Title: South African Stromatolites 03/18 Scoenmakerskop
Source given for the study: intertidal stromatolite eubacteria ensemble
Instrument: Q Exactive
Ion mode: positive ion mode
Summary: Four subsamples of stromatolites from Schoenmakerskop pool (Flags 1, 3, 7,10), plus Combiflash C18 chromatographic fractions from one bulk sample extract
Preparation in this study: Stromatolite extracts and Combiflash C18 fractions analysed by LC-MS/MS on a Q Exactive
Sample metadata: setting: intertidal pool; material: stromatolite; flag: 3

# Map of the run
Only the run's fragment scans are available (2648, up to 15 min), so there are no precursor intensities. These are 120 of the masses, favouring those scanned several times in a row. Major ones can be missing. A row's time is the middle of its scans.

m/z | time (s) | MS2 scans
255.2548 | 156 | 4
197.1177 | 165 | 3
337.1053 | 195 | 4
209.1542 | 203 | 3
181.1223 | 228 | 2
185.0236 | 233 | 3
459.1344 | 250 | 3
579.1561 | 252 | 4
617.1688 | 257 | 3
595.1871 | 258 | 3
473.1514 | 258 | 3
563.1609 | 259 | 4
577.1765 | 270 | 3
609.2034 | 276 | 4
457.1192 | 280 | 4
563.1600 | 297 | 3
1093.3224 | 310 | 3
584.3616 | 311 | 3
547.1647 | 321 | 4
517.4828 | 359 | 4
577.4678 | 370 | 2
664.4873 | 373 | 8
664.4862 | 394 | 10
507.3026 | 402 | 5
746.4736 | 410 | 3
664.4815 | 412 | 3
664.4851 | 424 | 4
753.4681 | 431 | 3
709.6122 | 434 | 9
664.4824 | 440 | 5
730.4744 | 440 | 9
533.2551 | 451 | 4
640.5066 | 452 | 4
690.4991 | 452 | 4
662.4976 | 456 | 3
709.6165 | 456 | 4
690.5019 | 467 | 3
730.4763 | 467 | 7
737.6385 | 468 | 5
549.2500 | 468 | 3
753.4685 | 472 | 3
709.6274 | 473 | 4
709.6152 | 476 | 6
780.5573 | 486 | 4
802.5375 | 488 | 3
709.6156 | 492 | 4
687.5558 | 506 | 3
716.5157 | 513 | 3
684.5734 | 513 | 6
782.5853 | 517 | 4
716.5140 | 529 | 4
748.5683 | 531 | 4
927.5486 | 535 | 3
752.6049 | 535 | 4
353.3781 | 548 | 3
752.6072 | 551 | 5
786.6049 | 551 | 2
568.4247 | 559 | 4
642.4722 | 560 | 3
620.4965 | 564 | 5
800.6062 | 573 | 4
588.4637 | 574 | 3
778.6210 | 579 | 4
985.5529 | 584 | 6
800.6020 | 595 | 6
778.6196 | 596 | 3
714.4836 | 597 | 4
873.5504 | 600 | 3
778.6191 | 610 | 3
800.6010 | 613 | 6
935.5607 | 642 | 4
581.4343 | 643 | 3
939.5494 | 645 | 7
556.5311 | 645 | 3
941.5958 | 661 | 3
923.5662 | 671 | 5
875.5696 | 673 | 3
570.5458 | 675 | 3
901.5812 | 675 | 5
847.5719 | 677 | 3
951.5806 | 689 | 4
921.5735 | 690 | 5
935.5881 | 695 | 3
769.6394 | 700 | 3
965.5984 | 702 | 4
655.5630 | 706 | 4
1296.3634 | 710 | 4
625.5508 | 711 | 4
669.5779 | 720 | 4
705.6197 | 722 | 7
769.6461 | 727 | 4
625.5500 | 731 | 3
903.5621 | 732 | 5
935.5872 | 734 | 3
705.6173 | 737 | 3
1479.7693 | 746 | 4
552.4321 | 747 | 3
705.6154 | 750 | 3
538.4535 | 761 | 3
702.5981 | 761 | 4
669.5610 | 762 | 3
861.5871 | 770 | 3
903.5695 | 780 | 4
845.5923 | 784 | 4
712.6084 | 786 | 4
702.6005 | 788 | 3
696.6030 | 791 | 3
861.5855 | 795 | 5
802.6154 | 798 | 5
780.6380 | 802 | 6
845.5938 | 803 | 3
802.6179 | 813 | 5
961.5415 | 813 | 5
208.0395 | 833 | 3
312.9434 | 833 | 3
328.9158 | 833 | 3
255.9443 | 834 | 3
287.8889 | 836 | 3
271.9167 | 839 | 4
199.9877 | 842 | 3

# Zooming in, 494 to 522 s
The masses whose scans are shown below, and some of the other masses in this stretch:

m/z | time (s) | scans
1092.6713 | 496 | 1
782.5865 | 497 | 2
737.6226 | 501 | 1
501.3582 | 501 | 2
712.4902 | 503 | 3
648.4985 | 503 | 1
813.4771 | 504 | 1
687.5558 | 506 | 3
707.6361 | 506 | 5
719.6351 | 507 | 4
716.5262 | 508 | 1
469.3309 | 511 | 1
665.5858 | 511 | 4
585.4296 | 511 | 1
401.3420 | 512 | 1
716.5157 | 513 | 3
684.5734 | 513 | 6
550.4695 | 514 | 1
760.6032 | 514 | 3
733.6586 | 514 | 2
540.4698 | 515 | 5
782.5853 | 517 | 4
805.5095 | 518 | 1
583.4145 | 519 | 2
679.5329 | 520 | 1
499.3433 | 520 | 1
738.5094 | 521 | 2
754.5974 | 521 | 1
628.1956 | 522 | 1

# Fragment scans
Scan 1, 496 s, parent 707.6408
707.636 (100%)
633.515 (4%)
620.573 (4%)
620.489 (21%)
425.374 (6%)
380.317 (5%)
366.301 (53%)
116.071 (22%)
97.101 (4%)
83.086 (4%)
Small ions: 116.071 C5H10NO2+, 97.101 C7H13+, 83.086 C6H11+.

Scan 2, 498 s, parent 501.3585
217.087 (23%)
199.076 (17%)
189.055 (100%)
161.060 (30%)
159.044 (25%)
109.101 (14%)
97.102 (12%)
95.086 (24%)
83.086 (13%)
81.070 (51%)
Ion formula C31H49O5+; adduct and structure open. Confidence 0.97. Likely class: Prenol lipids.
Peak assignments:
- 81.070 C6H9+
- 83.086 C6H11+
- 95.086 C7H11+
- 97.102 C7H13+
- 109.101 C8H13+
- 159.044 C10H7O2+
- 161.060 C10H9O2+
- 189.055 C11H9O3+
- 199.076 C13H11O2+
- 217.087 C13H13O3+

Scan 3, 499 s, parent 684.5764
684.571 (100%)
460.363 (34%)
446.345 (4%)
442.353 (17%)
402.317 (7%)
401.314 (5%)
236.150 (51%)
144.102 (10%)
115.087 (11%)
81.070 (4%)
[M+H]+ of DGTS 30:0, C40H77NO7 (rule-based lipid annotation).
Peak assignments:
- 81.070 C6H9+
- 144.102 C7H14NO2+
- 236.150 C10H22NO5+
- 442.353 C25H48NO5+
- 446.345 C24H48NO6+
- 460.363 C25H50NO6+
- 684.571 C40H78NO7+ precursor

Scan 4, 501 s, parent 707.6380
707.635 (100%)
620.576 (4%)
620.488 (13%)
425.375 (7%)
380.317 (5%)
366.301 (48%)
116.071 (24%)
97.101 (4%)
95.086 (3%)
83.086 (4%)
Small ions: 116.071 C5H10NO2+, 97.101 C7H13+, 95.086 C7H11+, 83.086 C6H11+.

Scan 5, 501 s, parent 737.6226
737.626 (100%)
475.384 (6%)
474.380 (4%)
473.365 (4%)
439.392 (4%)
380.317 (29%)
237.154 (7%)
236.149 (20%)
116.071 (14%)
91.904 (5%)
Small ions: 116.071 C5H10NO2+.

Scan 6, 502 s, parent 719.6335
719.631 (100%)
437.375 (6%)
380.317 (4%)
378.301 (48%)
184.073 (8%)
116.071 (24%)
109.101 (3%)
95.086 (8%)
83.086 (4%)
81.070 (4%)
Tentative composition C44H83N2O5+. Confidence 0.52.
Peak assignments:
- 81.070 C6H9+
- 83.086 C6H11+
- 95.086 C7H11+
- 109.101 C8H13+
- 116.071 C5H10NO2+
- 378.301 C23H40NO3+
- 380.317 C23H42NO3+
- 437.375 C26H49N2O3+
- 719.631 C44H83N2O5+ precursor

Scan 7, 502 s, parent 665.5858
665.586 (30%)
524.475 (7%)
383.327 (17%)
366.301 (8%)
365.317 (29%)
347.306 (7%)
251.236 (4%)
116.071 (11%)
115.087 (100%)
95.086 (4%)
C40H77N2O5+; most likely C40H76N2O5 as [M+H]+. No structure assigned. Confidence 0.98. Likely class: Carboxylic acids and derivatives.
Candidates for C40H76N2O5 [M+H]+, with the chance of each:
- 18% CCCCCCCCC=CCCCCCCCC(=O)OC(CCCCCCCCCCCCCC)CC(=O)NC(CCCN)C(=O)O (in silico)
- 9% CCCCCCCCC=CCCCCCCCC(=O)OC(CCCCCCCC)CCCCCCCC(=O)NC(CCCN)C(=O)O
- 73% something else
Peak assignments:
- 95.086 C7H11+
- 115.087 C5H11N2O+
- 116.071 C5H10NO2+
- 251.236 C17H31O+
- 347.306 C22H39N2O+
- 365.317 C22H41N2O2+
- 366.301 C22H40NO3+
- 383.327 C22H43N2O3+
- 665.586 C40H77N2O5+ precursor

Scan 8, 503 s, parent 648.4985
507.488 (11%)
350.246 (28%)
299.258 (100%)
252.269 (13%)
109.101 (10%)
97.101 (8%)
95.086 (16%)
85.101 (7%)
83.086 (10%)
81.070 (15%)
C35H71NO7P+; most likely C35H70NO7P as [M+H]+. No structure assigned. Confidence 0.98.
Peak assignments:
- 81.070 C6H9+
- 83.086 C6H11+
- 85.101 C6H13+
- 95.086 C7H11+
- 97.101 C7H13+
- 109.101 C8H13+
- 252.269 C17H34N+
- 299.258 C18H35O3+

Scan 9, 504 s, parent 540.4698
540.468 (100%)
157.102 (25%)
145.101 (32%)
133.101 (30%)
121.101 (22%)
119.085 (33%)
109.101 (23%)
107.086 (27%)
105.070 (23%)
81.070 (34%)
Small ions: 157.102 C12H13+, 145.101 C11H13+, 133.101 C10H13+, 121.101 C9H13+, 119.085 C9H11+, 109.101 C8H13+, 107.086 C8H11+, 105.070 C8H9+, 81.070 C6H9+.

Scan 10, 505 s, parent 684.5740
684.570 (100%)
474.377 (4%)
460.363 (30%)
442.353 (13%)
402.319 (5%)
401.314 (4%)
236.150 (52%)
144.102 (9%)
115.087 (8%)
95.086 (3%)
Level 3: DGTS 30:0 | C40H77NO7 | [M+H]+.
Peak assignments:
- 95.086 C7H11+
- 144.102 C7H14NO2+
- 236.150 C10H22NO5+
- 442.353 C25H48NO5+
- 460.363 C25H50NO6+
- 474.377 C26H52NO6+
- 684.570 C40H78NO7+ precursor

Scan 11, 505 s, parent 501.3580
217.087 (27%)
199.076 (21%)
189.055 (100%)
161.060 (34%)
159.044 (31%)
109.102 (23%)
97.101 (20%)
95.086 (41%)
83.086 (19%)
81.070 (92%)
Ion formula C31H49O5+; adduct and structure open. Confidence 0.97.
Peak assignments:
- 81.070 C6H9+
- 83.086 C6H11+
- 95.086 C7H11+
- 97.101 C7H13+
- 109.102 C8H13+
- 159.044 C10H7O2+
- 161.060 C10H9O2+
- 189.055 C11H9O3+
- 199.076 C13H11O2+
- 217.087 C13H13O3+

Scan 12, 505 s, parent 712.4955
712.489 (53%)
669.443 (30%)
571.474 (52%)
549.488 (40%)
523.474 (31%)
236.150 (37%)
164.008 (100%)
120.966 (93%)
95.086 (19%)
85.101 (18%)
PE 34:4, C39H70NO8P, [M+H]+; phosphatidylethanolamine by its class-specific fragments.
Peak assignments:
- 85.101 C6H13+
- 95.086 C7H11+
- 236.150 C10H22NO5+
- 523.474 C33H63O4+
- 549.488 C35H65O4+
- 571.474 C37H63O4+
- 712.489 C39H71NO8P+ precursor

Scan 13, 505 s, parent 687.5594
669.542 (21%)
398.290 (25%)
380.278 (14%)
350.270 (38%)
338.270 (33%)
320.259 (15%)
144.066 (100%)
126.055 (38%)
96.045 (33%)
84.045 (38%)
Small ions: 144.066 C6H10NO3+, 84.045 C4H6NO+.

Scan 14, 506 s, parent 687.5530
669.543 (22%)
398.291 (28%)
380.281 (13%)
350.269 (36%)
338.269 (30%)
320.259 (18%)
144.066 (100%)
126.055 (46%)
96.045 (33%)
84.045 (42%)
C38H75N2O8+; most likely C38H74N2O8 as [M+H]+. No structure assigned. This scan alone may not settle the call. Confidence 0.77.
Peak assignments:
- 84.045 C4H6NO+
- 96.045 C5H6NO+
- 126.055 C6H8NO2+
- 144.066 C6H10NO3+
- 320.259 C20H34NO2+
- 338.269 C20H36NO3+
- 350.269 C21H36NO3+
- 398.291 C22H40NO5+
- 669.543 C38H73N2O7+ (loss of H2O)

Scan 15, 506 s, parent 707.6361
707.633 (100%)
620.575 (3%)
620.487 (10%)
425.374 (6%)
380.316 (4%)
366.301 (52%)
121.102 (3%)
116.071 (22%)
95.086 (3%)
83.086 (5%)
Small ions: 121.102 C9H13+, 116.071 C5H10NO2+, 95.086 C7H11+, 83.086 C6H11+.

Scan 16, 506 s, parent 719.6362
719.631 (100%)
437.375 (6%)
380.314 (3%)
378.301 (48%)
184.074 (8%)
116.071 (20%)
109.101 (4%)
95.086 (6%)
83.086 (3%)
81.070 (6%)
Tentative composition C44H83N2O5+. Confidence 0.52.
Peak assignments:
- 81.070 C6H9+
- 83.086 C6H11+
- 95.086 C7H11+
- 109.101 C8H13+
- 116.071 C5H10NO2+
- 378.301 C23H40NO3+
- 437.375 C26H49N2O3+
- 719.631 C44H83N2O5+ precursor

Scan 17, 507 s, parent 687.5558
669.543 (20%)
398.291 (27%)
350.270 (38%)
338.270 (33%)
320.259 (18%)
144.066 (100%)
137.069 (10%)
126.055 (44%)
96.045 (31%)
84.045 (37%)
C38H75N2O8+; most likely C38H74N2O8 as [M+H]+. No structure assigned. Confidence 0.82.
Candidates for C38H74N2O8 [M+H]+, with the chance of each:
- 6% CC(C)CCCCCCCCCCC(O)CC(=O)NC1C(O)OC(CO)C(O)C1NC(=O)CC(O)CCCCCCCCCCC(C)C (in silico)
- 5% CCCCCCCCCCCCCC(O)CC(=O)NC1C(O)OC(CO)C(O)C1NC(=O)CC(O)CCCCCCCCCCCCC (in silico)
- 89% something else
Peak assignments:
- 84.045 C4H6NO+
- 96.045 C5H6NO+
- 126.055 C6H8NO2+
- 144.066 C6H10NO3+
- 320.259 C20H34NO2+
- 338.270 C20H36NO3+
- 350.270 C21H36NO3+
- 398.291 C22H40NO5+
- 669.543 C38H73N2O7+ (loss of H2O)

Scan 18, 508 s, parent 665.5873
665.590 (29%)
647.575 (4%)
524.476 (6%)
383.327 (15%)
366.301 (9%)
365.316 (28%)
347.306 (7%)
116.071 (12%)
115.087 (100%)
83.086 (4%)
Tentative composition C40H77N2O5+. This scan alone may not settle the call. Confidence 0.74.
Candidates for C40H76N2O5 [M+H]+, with the chance of each:
- 11% CCCCCCCCC=CCCCCCCCC(=O)OC(CCCCCCCCCCCCCC)CC(=O)NC(CCCN)C(=O)O (in silico)
- 5% CCCCCCCCC=CCCCCCCCC(=O)OC(CCCCCCCC)CCCCCCCC(=O)NC(CCCN)C(=O)O
- 84% something else
Peak assignments:
- 83.086 C6H11+
- 115.087 C5H11N2O+
- 116.071 C5H10NO2+
- 347.306 C22H39N2O+
- 365.316 C22H41N2O2+
- 366.301 C22H40NO3+
- 383.327 C22H43N2O3+
- 647.575 C40H75N2O4+ (loss of H2O)
- 665.590 C40H77N2O5+ precursor

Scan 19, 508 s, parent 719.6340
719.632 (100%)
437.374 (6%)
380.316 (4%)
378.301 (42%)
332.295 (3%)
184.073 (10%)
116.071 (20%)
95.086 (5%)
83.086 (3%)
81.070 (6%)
Small ions: 116.071 C5H10NO2+, 95.086 C7H11+, 83.086 C6H11+, 81.070 C6H9+.

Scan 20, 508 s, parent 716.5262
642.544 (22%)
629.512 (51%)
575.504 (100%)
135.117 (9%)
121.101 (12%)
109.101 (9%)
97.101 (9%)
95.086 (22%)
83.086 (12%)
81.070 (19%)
Ion formula C39H75NO8P+; adduct and structure open. Confidence 0.97. Likely class: Glycerophospholipids.
Peak assignments:
- 81.070 C6H9+
- 83.086 C6H11+
- 95.086 C7H11+
- 97.101 C7H13+
- 109.101 C8H13+
- 121.101 C9H13+
- 135.117 C10H15+
- 575.504 C37H67O4+

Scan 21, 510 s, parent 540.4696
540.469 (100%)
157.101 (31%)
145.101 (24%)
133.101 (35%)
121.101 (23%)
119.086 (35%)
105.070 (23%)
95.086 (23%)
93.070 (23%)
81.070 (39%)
Small ions: 157.101 C12H13+, 145.101 C11H13+, 133.101 C10H13+, 121.101 C9H13+, 119.086 C9H11+, 105.070 C8H9+, 95.086 C7H11+, 93.070 C7H9+, 81.070 C6H9+.

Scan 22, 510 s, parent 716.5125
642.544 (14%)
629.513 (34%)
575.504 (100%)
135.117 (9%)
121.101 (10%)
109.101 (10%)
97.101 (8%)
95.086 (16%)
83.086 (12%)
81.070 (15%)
Candidate ion formulas, none certain: C42H70NO8+, score 0.30. Small ions: 135.117 C10H15+, 121.101 C9H13+, 109.101 C8H13+, 97.101 C7H13+, 95.086 C7H11+, 83.086 C6H11+, 81.070 C6H9+.

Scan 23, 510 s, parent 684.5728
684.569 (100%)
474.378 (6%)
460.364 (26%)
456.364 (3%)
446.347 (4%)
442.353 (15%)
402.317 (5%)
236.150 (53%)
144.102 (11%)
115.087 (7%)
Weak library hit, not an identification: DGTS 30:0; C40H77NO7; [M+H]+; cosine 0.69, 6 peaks. Small ions: 115.087 C5H11N2O+.

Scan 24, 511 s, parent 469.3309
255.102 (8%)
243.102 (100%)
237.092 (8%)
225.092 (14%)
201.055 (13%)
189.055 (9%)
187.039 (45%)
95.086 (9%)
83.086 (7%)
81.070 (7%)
Tentative composition C30H45O4+. Confidence 0.84.
Peak assignments:
- 81.070 C6H9+
- 83.086 C6H11+
- 95.086 C7H11+
- 187.039 C11H7O3+
- 189.055 C11H9O3+
- 201.055 C12H9O3+
- 225.092 C15H13O2+
- 237.092 C16H13O2+
- 243.102 C15H15O3+
- 255.102 C16H15O3+

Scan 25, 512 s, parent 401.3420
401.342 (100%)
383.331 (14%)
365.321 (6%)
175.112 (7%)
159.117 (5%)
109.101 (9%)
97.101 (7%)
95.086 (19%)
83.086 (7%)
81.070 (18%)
[M+H]+ of C27H44O2; probably 7-Oxocholesterol, CC(C)CCCC(C)C1CCC2C3C(=O)C=C4CC(O)CCC4(C)C3CCC12C or a near isomer. Confidence 0.75. Likely class: Steroids and steroid derivatives.
Candidates for C27H44O2 [M+H]+, with the chance of each:
- 44% 7-Oxocholesterol, CC(C)CCCC(C)C1CCC2C3C(=O)C=C4CC(O)CCC4(C)C3CCC12C
- 6% CC(C)CCCC(C)C1CCC2C3C(=O)C4OC45CCCCC5(C)C3CCC12C
- 4% 7-Dehydrocholesterol 5,6-oxide, CC(C)CCCC(C)C1CCC2C3=CC4OC45CC(O)CCC5(C)C3CCC21C
- 46% something else
Peak assignments:
- 81.070 C6H9+
- 83.086 C6H11+
- 95.086 C7H11+
- 97.101 C7H13+
- 109.101 C8H13+
- 159.117 C12H15+
- 175.112 C12H15O+
- 365.321 C27H41+ (loss of 2 H2O)
- 383.331 C27H43O+ (loss of H2O)
- 401.342 C27H45O2+ precursor

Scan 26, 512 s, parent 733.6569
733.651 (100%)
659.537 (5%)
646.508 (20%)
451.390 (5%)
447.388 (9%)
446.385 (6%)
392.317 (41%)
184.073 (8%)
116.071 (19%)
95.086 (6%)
Small ions: 116.071 C5H10NO2+, 95.086 C7H11+.

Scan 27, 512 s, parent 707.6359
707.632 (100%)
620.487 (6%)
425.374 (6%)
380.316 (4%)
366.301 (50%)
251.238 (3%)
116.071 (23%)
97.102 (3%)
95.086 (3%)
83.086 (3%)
Small ions: 116.071 C5H10NO2+, 97.102 C7H13+, 95.086 C7H11+, 83.086 C6H11+.

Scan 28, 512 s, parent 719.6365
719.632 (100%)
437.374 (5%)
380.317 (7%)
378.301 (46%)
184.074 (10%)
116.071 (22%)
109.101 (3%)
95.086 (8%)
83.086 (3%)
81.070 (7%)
Small ions: 116.071 C5H10NO2+, 109.101 C8H13+, 95.086 C7H11+, 83.086 C6H11+, 81.070 C6H9+.

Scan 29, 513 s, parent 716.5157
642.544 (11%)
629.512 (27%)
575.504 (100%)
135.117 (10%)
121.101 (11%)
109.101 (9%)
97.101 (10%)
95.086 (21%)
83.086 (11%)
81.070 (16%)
Small ions: 135.117 C10H15+, 121.101 C9H13+, 109.101 C8H13+, 97.101 C7H13+, 95.086 C7H11+, 83.086 C6H11+, 81.070 C6H9+.

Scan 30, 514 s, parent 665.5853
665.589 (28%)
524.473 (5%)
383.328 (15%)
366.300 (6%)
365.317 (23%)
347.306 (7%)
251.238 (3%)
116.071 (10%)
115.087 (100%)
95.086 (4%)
C40H77N2O5+; most likely C40H76N2O5 as [M+H]+. No structure assigned. Confidence 0.98. Likely class: Carboxylic acids and derivatives.
Candidates for C40H76N2O5 [M+H]+, with the chance of each:
- 18% CCCCCCCCC=CCCCCCCCC(=O)OC(CCCCCCCCCCCCCC)CC(=O)NC(CCCN)C(=O)O (in silico)
- 9% CCCCCCCCC=CCCCCCCCC(=O)OC(CCCCCCCC)CCCCCCCC(=O)NC(CCCN)C(=O)O
- 73% something else
Peak assignments:
- 115.087 C5H11N2O+
- 116.071 C5H10NO2+
- 347.306 C22H39N2O+
- 365.317 C22H41N2O2+
- 366.300 C22H40NO3+
- 383.328 C22H43N2O3+
- 665.589 C40H77N2O5+ precursor

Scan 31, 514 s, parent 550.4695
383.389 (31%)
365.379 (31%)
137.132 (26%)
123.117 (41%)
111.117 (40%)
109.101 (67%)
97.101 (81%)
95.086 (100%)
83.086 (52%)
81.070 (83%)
C30H64NO7+; most likely C30H60O7 as [M+NH4]+. No structure assigned. Confidence 0.97. Likely class: Fatty Acyls.
Peak assignments:
- 81.070 C6H9+
- 83.086 C6H11+
- 95.086 C7H11+
- 97.101 C7H13+
- 109.101 C8H13+
- 111.117 C8H15+
- 123.117 C9H15+
- 137.132 C10H17+
- 383.389 C25H51O2+

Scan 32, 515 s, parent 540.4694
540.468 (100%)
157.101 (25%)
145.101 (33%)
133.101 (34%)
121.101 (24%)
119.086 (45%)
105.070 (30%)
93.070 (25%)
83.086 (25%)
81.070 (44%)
Small ions: 157.101 C12H13+, 145.101 C11H13+, 133.101 C10H13+, 121.101 C9H13+, 119.086 C9H11+, 105.070 C8H9+, 93.070 C7H9+, 83.086 C6H11+, 81.070 C6H9+.

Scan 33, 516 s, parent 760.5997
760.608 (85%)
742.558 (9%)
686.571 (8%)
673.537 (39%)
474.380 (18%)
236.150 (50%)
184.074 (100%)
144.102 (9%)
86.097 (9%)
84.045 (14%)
Small ions: 86.097 C5H12N+, 84.045 C4H6NO+.

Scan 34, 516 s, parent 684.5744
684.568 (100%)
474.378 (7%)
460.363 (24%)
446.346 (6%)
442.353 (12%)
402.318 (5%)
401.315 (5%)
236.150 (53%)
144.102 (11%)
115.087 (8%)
Lipid: DGTS 30:0 (C40H77NO7, [M+H]+).
Peak assignments:
- 144.102 C7H14NO2+
- 236.150 C10H22NO5+
- 442.353 C25H48NO5+
- 446.346 C24H48NO6+
- 460.363 C25H50NO6+
- 474.378 C26H52NO6+

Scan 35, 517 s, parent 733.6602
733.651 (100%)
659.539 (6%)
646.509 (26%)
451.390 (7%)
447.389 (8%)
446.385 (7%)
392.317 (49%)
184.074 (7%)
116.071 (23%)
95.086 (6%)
Small ions: 116.071 C5H10NO2+, 95.086 C7H11+.

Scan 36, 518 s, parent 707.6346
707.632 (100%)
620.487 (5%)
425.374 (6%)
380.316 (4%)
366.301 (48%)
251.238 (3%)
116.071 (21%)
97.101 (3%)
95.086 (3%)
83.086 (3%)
Small ions: 116.071 C5H10NO2+, 97.101 C7H13+, 95.086 C7H11+, 83.086 C6H11+.

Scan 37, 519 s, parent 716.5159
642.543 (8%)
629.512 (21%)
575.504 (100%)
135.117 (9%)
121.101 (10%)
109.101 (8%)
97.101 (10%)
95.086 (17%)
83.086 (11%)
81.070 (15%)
Small ions: 135.117 C10H15+, 121.101 C9H13+, 109.101 C8H13+, 97.101 C7H13+, 95.086 C7H11+, 83.086 C6H11+, 81.070 C6H9+.

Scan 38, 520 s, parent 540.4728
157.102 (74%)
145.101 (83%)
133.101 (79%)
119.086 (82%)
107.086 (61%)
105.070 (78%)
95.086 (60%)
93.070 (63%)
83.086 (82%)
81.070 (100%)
Candidate ion formulas, none certain: C31H62N3O4+, score 0.12. Small ions: 157.102 C12H13+, 145.101 C11H13+, 133.101 C10H13+, 119.086 C9H11+, 107.086 C8H11+, 105.070 C8H9+, 95.086 C7H11+, 93.070 C7H9+, 83.086 C6H11+, 81.070 C6H9+.

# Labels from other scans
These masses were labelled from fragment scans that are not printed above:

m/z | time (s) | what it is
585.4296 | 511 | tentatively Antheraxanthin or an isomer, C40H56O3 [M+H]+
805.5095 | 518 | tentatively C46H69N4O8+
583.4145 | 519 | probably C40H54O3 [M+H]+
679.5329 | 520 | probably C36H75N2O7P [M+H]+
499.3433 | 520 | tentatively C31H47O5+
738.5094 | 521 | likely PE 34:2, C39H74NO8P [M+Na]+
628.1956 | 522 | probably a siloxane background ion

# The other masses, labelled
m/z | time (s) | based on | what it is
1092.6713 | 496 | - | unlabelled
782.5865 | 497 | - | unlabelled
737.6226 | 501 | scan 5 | unlabelled
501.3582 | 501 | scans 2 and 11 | C31H49O5+
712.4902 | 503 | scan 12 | PE 34:4, C39H70NO8P [M+H]+
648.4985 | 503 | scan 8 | probably C35H70NO7P [M+H]+
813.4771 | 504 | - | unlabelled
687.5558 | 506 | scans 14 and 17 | probably C38H74N2O8 [M+H]+
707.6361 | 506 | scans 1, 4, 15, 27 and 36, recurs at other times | unlabelled (perhaps background, or a peak's tail)
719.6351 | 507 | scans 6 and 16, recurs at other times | tentatively C44H83N2O5+ (perhaps background, or a peak's tail)
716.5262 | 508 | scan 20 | C39H75NO8P+
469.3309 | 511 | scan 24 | tentatively C30H45O4+
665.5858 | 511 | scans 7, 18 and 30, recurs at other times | probably C40H76N2O5 [M+H]+ (perhaps background, or a peak's tail)
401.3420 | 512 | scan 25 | likely 7-Oxocholesterol or an isomer, C27H44O2 [M+H]+
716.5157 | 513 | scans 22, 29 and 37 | unlabelled
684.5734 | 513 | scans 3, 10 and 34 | DGTS 30:0, C40H77NO7 [M+H]+
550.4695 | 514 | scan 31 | probably C30H60O7 [M+NH4]+
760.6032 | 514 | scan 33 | unlabelled
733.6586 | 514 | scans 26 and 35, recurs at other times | unlabelled (perhaps background, or a peak's tail)
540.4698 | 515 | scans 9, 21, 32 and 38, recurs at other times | unlabelled (perhaps background, or a peak's tail)
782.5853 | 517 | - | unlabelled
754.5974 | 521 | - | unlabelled